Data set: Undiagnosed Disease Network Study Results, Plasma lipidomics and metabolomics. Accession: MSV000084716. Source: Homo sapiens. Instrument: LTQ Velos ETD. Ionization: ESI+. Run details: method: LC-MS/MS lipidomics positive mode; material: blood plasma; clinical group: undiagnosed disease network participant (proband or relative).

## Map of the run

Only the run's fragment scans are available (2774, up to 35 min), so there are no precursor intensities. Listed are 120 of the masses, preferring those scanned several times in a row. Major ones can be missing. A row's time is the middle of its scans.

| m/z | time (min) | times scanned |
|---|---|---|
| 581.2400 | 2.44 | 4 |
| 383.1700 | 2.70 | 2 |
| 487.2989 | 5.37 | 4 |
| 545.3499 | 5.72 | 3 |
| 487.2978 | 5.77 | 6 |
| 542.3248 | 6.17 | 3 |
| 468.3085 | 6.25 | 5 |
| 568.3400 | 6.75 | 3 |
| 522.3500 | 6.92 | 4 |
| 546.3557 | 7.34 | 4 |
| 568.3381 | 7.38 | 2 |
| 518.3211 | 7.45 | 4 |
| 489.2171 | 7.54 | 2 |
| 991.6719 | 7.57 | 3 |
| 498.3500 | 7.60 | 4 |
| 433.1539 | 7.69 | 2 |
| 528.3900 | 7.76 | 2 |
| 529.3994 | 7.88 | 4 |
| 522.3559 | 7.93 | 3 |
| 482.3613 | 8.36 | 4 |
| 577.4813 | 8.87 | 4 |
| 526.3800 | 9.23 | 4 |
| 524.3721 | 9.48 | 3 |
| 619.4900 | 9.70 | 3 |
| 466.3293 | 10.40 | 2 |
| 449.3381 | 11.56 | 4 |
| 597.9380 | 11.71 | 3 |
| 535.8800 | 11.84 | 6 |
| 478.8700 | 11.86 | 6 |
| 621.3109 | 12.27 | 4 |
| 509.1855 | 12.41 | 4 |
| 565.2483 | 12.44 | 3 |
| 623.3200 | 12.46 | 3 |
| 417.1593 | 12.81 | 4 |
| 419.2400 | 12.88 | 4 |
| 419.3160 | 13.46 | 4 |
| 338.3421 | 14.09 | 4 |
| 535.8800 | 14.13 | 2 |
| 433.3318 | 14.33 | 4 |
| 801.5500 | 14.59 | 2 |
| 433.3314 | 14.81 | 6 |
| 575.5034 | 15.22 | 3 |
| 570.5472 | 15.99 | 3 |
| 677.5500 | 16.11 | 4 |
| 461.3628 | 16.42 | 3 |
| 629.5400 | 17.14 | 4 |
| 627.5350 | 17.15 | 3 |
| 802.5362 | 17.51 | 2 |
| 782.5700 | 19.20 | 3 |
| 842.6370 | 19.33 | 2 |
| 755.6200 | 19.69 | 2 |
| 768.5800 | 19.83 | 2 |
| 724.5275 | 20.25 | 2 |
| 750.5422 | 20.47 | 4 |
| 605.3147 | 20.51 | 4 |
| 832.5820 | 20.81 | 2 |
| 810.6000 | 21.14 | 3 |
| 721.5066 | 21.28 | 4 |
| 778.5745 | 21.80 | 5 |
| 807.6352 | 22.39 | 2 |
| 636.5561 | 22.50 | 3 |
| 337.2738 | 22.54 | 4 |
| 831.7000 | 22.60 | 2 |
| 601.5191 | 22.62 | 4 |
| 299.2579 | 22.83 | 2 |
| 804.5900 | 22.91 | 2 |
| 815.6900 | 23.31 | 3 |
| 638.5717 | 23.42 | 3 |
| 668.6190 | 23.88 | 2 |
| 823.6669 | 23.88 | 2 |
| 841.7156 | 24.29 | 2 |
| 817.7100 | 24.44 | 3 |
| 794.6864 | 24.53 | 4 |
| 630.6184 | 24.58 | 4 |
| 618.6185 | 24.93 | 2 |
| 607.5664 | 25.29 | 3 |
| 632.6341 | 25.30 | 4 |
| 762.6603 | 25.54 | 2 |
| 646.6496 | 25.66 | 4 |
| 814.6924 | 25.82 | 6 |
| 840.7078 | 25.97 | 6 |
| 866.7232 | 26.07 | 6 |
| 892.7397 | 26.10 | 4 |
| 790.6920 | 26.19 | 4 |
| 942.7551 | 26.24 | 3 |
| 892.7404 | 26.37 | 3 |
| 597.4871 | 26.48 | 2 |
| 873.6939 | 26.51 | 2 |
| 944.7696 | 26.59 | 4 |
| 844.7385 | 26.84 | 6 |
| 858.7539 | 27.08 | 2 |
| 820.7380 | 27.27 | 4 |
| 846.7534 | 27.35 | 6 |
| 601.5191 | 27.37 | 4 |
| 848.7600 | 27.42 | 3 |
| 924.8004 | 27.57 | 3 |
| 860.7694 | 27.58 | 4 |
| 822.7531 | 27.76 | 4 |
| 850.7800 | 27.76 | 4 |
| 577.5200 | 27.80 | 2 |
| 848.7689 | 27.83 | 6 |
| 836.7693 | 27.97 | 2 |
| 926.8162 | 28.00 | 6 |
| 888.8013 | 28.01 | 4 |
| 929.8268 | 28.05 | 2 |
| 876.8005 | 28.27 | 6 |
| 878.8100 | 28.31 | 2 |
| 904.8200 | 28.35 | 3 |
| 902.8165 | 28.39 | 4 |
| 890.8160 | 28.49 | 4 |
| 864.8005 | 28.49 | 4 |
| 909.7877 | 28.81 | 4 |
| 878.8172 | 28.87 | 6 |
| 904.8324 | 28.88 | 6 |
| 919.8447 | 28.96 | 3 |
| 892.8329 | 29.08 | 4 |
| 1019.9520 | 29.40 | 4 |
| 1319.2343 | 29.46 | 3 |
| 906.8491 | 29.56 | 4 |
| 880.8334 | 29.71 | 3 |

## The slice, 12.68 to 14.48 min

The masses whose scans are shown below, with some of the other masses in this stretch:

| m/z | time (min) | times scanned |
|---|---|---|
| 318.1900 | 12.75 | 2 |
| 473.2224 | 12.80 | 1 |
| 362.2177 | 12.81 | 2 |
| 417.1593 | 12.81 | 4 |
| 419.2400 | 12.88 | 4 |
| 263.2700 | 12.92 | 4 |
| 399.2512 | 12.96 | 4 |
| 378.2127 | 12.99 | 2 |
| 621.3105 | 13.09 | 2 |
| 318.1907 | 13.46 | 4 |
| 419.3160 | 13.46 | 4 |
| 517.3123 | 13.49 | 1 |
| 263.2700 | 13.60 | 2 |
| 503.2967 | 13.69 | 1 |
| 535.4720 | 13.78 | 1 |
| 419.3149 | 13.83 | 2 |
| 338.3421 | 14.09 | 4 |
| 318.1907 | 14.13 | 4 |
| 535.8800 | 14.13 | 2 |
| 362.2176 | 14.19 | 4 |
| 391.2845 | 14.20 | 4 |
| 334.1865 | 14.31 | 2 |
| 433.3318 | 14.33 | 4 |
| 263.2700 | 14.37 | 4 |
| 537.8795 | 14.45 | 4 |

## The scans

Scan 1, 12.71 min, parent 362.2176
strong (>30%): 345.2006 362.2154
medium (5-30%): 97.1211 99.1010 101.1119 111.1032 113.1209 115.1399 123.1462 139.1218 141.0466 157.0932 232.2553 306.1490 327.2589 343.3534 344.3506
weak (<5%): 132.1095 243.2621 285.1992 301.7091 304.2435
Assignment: Ion formula C17H32NO7+; adduct and structure open. This scan alone may not settle the call.

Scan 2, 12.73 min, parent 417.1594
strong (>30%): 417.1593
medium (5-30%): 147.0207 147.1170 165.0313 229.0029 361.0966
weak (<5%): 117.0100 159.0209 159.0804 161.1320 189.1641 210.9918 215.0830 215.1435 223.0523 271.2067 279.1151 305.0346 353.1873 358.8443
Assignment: Ion C19H31O6P2+, likely [M+H]+ of C19H30O6P2; structure open.
Structure candidates for C19H30O6P2 [M+H]+, most likely first:
CC(C)(C)c1ccc(OP2OCC3(COP(O)OC3)CO2)c(C(C)(C)C)c1 (51%)
other (49%)
Peak formulas, by exact mass:
147.0207 = C5H8O3P+
147.1170 = C11H15+
159.0209 = C6H8O3P+
159.0804 = C11H11O+
161.1320 = C12H17+
189.1641 = C14H21+
210.9918 = C5H9O5P2+
215.0830 = C10H16O3P+
215.1435 = C15H19O+
223.0523 = C11H12O3P+
229.0029 = C5H11O6P2+
279.1151 = C15H20O3P+
305.0346 = C11H15O6P2+
361.0966 = C15H23O6P2+
417.1593 = precursor

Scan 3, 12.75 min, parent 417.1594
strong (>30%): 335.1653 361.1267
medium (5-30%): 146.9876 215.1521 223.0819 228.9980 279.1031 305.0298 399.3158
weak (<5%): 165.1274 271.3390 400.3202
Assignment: Tentative composition C19H31O6P2+. This scan alone may not settle the call.

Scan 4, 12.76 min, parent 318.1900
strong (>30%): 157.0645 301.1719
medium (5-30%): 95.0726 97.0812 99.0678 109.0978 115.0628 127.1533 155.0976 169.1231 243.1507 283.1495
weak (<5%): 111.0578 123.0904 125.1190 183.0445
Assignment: Tentative composition C15H28NO6+. This scan alone may not settle the call.

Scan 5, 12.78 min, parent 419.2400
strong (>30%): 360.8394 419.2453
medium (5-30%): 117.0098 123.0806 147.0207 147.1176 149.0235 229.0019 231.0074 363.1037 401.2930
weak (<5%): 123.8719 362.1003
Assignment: By mass alone: 147.1176 C11H15+, 123.0806 C8H11O+.

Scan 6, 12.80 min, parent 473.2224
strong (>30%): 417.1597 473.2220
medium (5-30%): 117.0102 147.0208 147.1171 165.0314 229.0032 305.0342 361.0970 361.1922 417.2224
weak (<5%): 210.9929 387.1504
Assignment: Losses from the precursor: C4H8 to 417.1597. By mass alone: 147.1171 C11H15+.

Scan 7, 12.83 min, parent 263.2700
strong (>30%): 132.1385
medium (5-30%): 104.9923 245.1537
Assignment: Tentative composition C14H35N2O2+.
Peak formulas, by exact mass:
132.1385 = C7H18NO+

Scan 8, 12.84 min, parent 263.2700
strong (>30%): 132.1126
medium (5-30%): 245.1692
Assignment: Tentative composition C14H35N2O2+. This scan alone may not settle the call. Some main peaks are unassigned, so the spectrum may be mixed.

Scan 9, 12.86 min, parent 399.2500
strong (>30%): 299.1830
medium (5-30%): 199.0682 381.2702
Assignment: Ion formula C18H40O7P+; adduct and structure open. This scan alone may not settle the call.

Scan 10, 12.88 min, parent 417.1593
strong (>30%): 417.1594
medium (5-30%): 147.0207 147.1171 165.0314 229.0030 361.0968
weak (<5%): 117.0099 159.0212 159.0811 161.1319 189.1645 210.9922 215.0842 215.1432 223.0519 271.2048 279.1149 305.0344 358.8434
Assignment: Ion C19H31O6P2+, likely [M+H]+ of C19H30O6P2; structure open.
Structure candidates for C19H30O6P2 [M+H]+, most likely first:
CC(C)(C)c1ccc(OP2OCC3(COP(O)OC3)CO2)c(C(C)(C)C)c1 (51%)
other (49%)
Peak formulas, by exact mass:
147.0207 = C5H8O3P+
147.1171 = C11H15+
159.0212 = C6H8O3P+
159.0811 = C11H11O+
161.1319 = C12H17+
189.1645 = C14H21+
210.9922 = C5H9O5P2+
215.0842 = C10H16O3P+
215.1432 = C15H19O+
223.0519 = C11H12O3P+
229.0030 = C5H11O6P2+
279.1149 = C15H20O3P+
305.0344 = C11H15O6P2+
361.0968 = C15H23O6P2+
417.1594 = precursor

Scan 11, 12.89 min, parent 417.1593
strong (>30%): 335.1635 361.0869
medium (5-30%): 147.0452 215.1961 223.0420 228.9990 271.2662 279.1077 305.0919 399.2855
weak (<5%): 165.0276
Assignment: Tentative composition C19H31O6P2+. This scan alone may not settle the call.

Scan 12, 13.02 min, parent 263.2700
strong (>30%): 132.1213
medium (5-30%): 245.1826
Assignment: Tentative composition C14H35N2O2+. This scan alone may not settle the call. Some main peaks are unassigned, so the spectrum may be mixed.

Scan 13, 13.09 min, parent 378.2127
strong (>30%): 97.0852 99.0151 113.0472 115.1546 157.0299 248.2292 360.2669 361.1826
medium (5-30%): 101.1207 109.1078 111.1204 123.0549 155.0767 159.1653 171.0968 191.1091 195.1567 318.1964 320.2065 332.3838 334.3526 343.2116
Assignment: Tentative composition C17H32NO8+. This scan alone may not settle the call.

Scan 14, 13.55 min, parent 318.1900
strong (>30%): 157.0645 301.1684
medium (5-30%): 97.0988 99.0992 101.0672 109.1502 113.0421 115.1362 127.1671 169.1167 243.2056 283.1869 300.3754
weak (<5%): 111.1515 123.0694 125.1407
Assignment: Ion formula C15H28NO6+; adduct and structure open. This scan alone may not settle the call. Some main peaks are unassigned, so the spectrum may be mixed.

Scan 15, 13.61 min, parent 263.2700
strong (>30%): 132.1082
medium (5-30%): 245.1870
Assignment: Tentative composition C14H35N2O2+. This scan alone may not settle the call. Some main peaks are unassigned, so the spectrum may be mixed.

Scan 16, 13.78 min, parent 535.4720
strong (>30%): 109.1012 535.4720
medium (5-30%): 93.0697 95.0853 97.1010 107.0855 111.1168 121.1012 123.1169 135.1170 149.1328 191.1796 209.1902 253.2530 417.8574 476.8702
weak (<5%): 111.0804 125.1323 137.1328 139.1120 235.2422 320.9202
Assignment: Tentative composition C34H63O4+.
Peak formulas, by exact mass:
93.0697 = C7H9+
95.0853 = C7H11+
97.1010 = C7H13+
107.0855 = C8H11+
109.1012 = C8H13+
111.0804 = C7H11O+
111.1168 = C8H15+
121.1012 = C9H13+
123.1169 = C9H15+
125.1323 = C9H17+
135.1170 = C10H15+
137.1328 = C10H17+
139.1120 = C9H15O+
149.1328 = C11H17+
191.1796 = C14H23+
209.1902 = C14H25O+
235.2422 = C17H31+
253.2530 = C17H33O+
535.4720 = precursor

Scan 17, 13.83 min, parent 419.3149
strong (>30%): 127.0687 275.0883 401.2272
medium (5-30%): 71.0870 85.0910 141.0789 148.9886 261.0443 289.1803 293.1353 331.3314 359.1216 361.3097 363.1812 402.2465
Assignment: Ion formula C26H43O4+; adduct and structure open. This scan alone may not settle the call. Some main peaks are unassigned, so the spectrum may be mixed.

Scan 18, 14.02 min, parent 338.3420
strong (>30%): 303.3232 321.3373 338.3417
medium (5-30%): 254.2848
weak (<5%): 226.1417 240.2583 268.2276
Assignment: Ion formula C22H44NO+; adduct and structure open. This scan alone may not settle the call.

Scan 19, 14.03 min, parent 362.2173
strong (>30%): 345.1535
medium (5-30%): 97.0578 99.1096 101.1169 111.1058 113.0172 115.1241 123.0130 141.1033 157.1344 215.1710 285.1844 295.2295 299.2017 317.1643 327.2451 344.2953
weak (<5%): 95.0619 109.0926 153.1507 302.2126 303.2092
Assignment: Ion formula C17H32NO7+; adduct and structure open. This scan alone may not settle the call.

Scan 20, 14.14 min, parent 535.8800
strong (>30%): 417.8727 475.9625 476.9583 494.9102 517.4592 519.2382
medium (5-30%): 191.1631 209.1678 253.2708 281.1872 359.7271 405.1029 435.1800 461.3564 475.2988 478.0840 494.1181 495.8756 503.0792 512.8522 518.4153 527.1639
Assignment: Likely inorganic or metal-containing ion. This scan alone may not settle the call.

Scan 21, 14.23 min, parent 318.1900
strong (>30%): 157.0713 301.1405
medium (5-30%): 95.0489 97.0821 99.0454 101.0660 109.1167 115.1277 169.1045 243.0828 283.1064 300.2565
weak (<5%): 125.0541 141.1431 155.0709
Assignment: Tentative composition C15H28NO6+. This scan alone may not settle the call. Some main peaks are unassigned, so the spectrum may be mixed.

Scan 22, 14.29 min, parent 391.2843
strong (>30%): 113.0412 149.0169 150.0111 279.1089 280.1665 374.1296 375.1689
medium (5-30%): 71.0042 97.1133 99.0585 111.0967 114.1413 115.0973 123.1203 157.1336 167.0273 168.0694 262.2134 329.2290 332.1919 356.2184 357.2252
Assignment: Tentative composition C24H39O4+. Some main peaks are unassigned, so the spectrum may be mixed.

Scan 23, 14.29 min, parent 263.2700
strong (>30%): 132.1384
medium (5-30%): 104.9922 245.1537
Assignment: Tentative composition C14H35N2O2+.
Peak formulas, by exact mass:
132.1384 = C7H18NO+

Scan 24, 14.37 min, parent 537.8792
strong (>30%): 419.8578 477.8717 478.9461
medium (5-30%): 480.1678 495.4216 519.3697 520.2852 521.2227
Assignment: Likely inorganic or metal-containing ion. This scan alone may not settle the call.

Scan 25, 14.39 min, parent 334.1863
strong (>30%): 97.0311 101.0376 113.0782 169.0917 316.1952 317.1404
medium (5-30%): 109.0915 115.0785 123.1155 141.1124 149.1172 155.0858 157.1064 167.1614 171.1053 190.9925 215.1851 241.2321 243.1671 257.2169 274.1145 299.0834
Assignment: By mass alone: 149.1172 C7H17O3+.

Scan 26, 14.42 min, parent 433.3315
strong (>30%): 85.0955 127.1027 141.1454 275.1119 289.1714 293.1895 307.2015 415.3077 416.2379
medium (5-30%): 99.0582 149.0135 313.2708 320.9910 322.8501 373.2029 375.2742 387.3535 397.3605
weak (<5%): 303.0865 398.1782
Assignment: Tentative composition C27H45O4+. This scan alone may not settle the call. Some main peaks are unassigned, so the spectrum may be mixed.

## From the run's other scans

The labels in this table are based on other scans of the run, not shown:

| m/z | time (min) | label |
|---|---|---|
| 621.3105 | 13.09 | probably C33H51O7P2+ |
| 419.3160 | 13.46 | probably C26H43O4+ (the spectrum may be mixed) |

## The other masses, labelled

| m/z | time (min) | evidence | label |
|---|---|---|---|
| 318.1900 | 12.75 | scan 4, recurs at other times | tentatively C15H28NO6+ (perhaps background, or a peak's tail) |
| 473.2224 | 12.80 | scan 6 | no label |
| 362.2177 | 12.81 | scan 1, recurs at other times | probably C17H32NO7+ (perhaps background, or a peak's tail) |
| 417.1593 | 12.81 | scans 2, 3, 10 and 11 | probably C19H30O6P2 [M+H]+ |
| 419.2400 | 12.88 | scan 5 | no label |
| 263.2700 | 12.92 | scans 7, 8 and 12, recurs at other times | tentatively C14H35N2O2+ (perhaps background, or a peak's tail) |
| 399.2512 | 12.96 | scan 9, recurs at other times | probably C18H40O7P+ (perhaps background, or a peak's tail) |
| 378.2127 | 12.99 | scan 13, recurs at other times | tentatively C17H32NO8+ (perhaps background, or a peak's tail) |
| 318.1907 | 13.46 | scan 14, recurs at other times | probably C15H28NO6+ (the spectrum may be mixed) (perhaps background, or a peak's tail) |
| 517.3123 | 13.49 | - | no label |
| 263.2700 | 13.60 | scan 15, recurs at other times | tentatively C14H35N2O2+ (the spectrum may be mixed) (perhaps background, or a peak's tail) |
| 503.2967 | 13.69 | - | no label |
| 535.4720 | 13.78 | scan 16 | tentatively C34H63O4+ |
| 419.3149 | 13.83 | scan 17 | probably C26H43O4+ (the spectrum may be mixed) |
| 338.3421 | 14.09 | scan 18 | probably C22H44NO+ |
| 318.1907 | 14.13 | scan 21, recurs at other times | tentatively C15H28NO6+ (the spectrum may be mixed) (perhaps background, or a peak's tail) |
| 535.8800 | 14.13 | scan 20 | probably an inorganic or metal-containing ion |
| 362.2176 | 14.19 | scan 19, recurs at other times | probably C17H32NO7+ (perhaps background, or a peak's tail) |
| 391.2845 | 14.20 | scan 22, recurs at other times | tentatively C24H39O4+ (the spectrum may be mixed) (perhaps background, or a peak's tail) |
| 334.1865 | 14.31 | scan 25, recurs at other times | no label (perhaps background, or a peak's tail) |
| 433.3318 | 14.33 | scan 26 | tentatively C27H45O4+ (the spectrum may be mixed) |
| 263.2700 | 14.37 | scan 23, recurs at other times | tentatively C14H35N2O2+ (perhaps background, or a peak's tail) |
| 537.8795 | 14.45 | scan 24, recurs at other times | probably an inorganic or metal-containing ion (perhaps background, or a peak's tail) |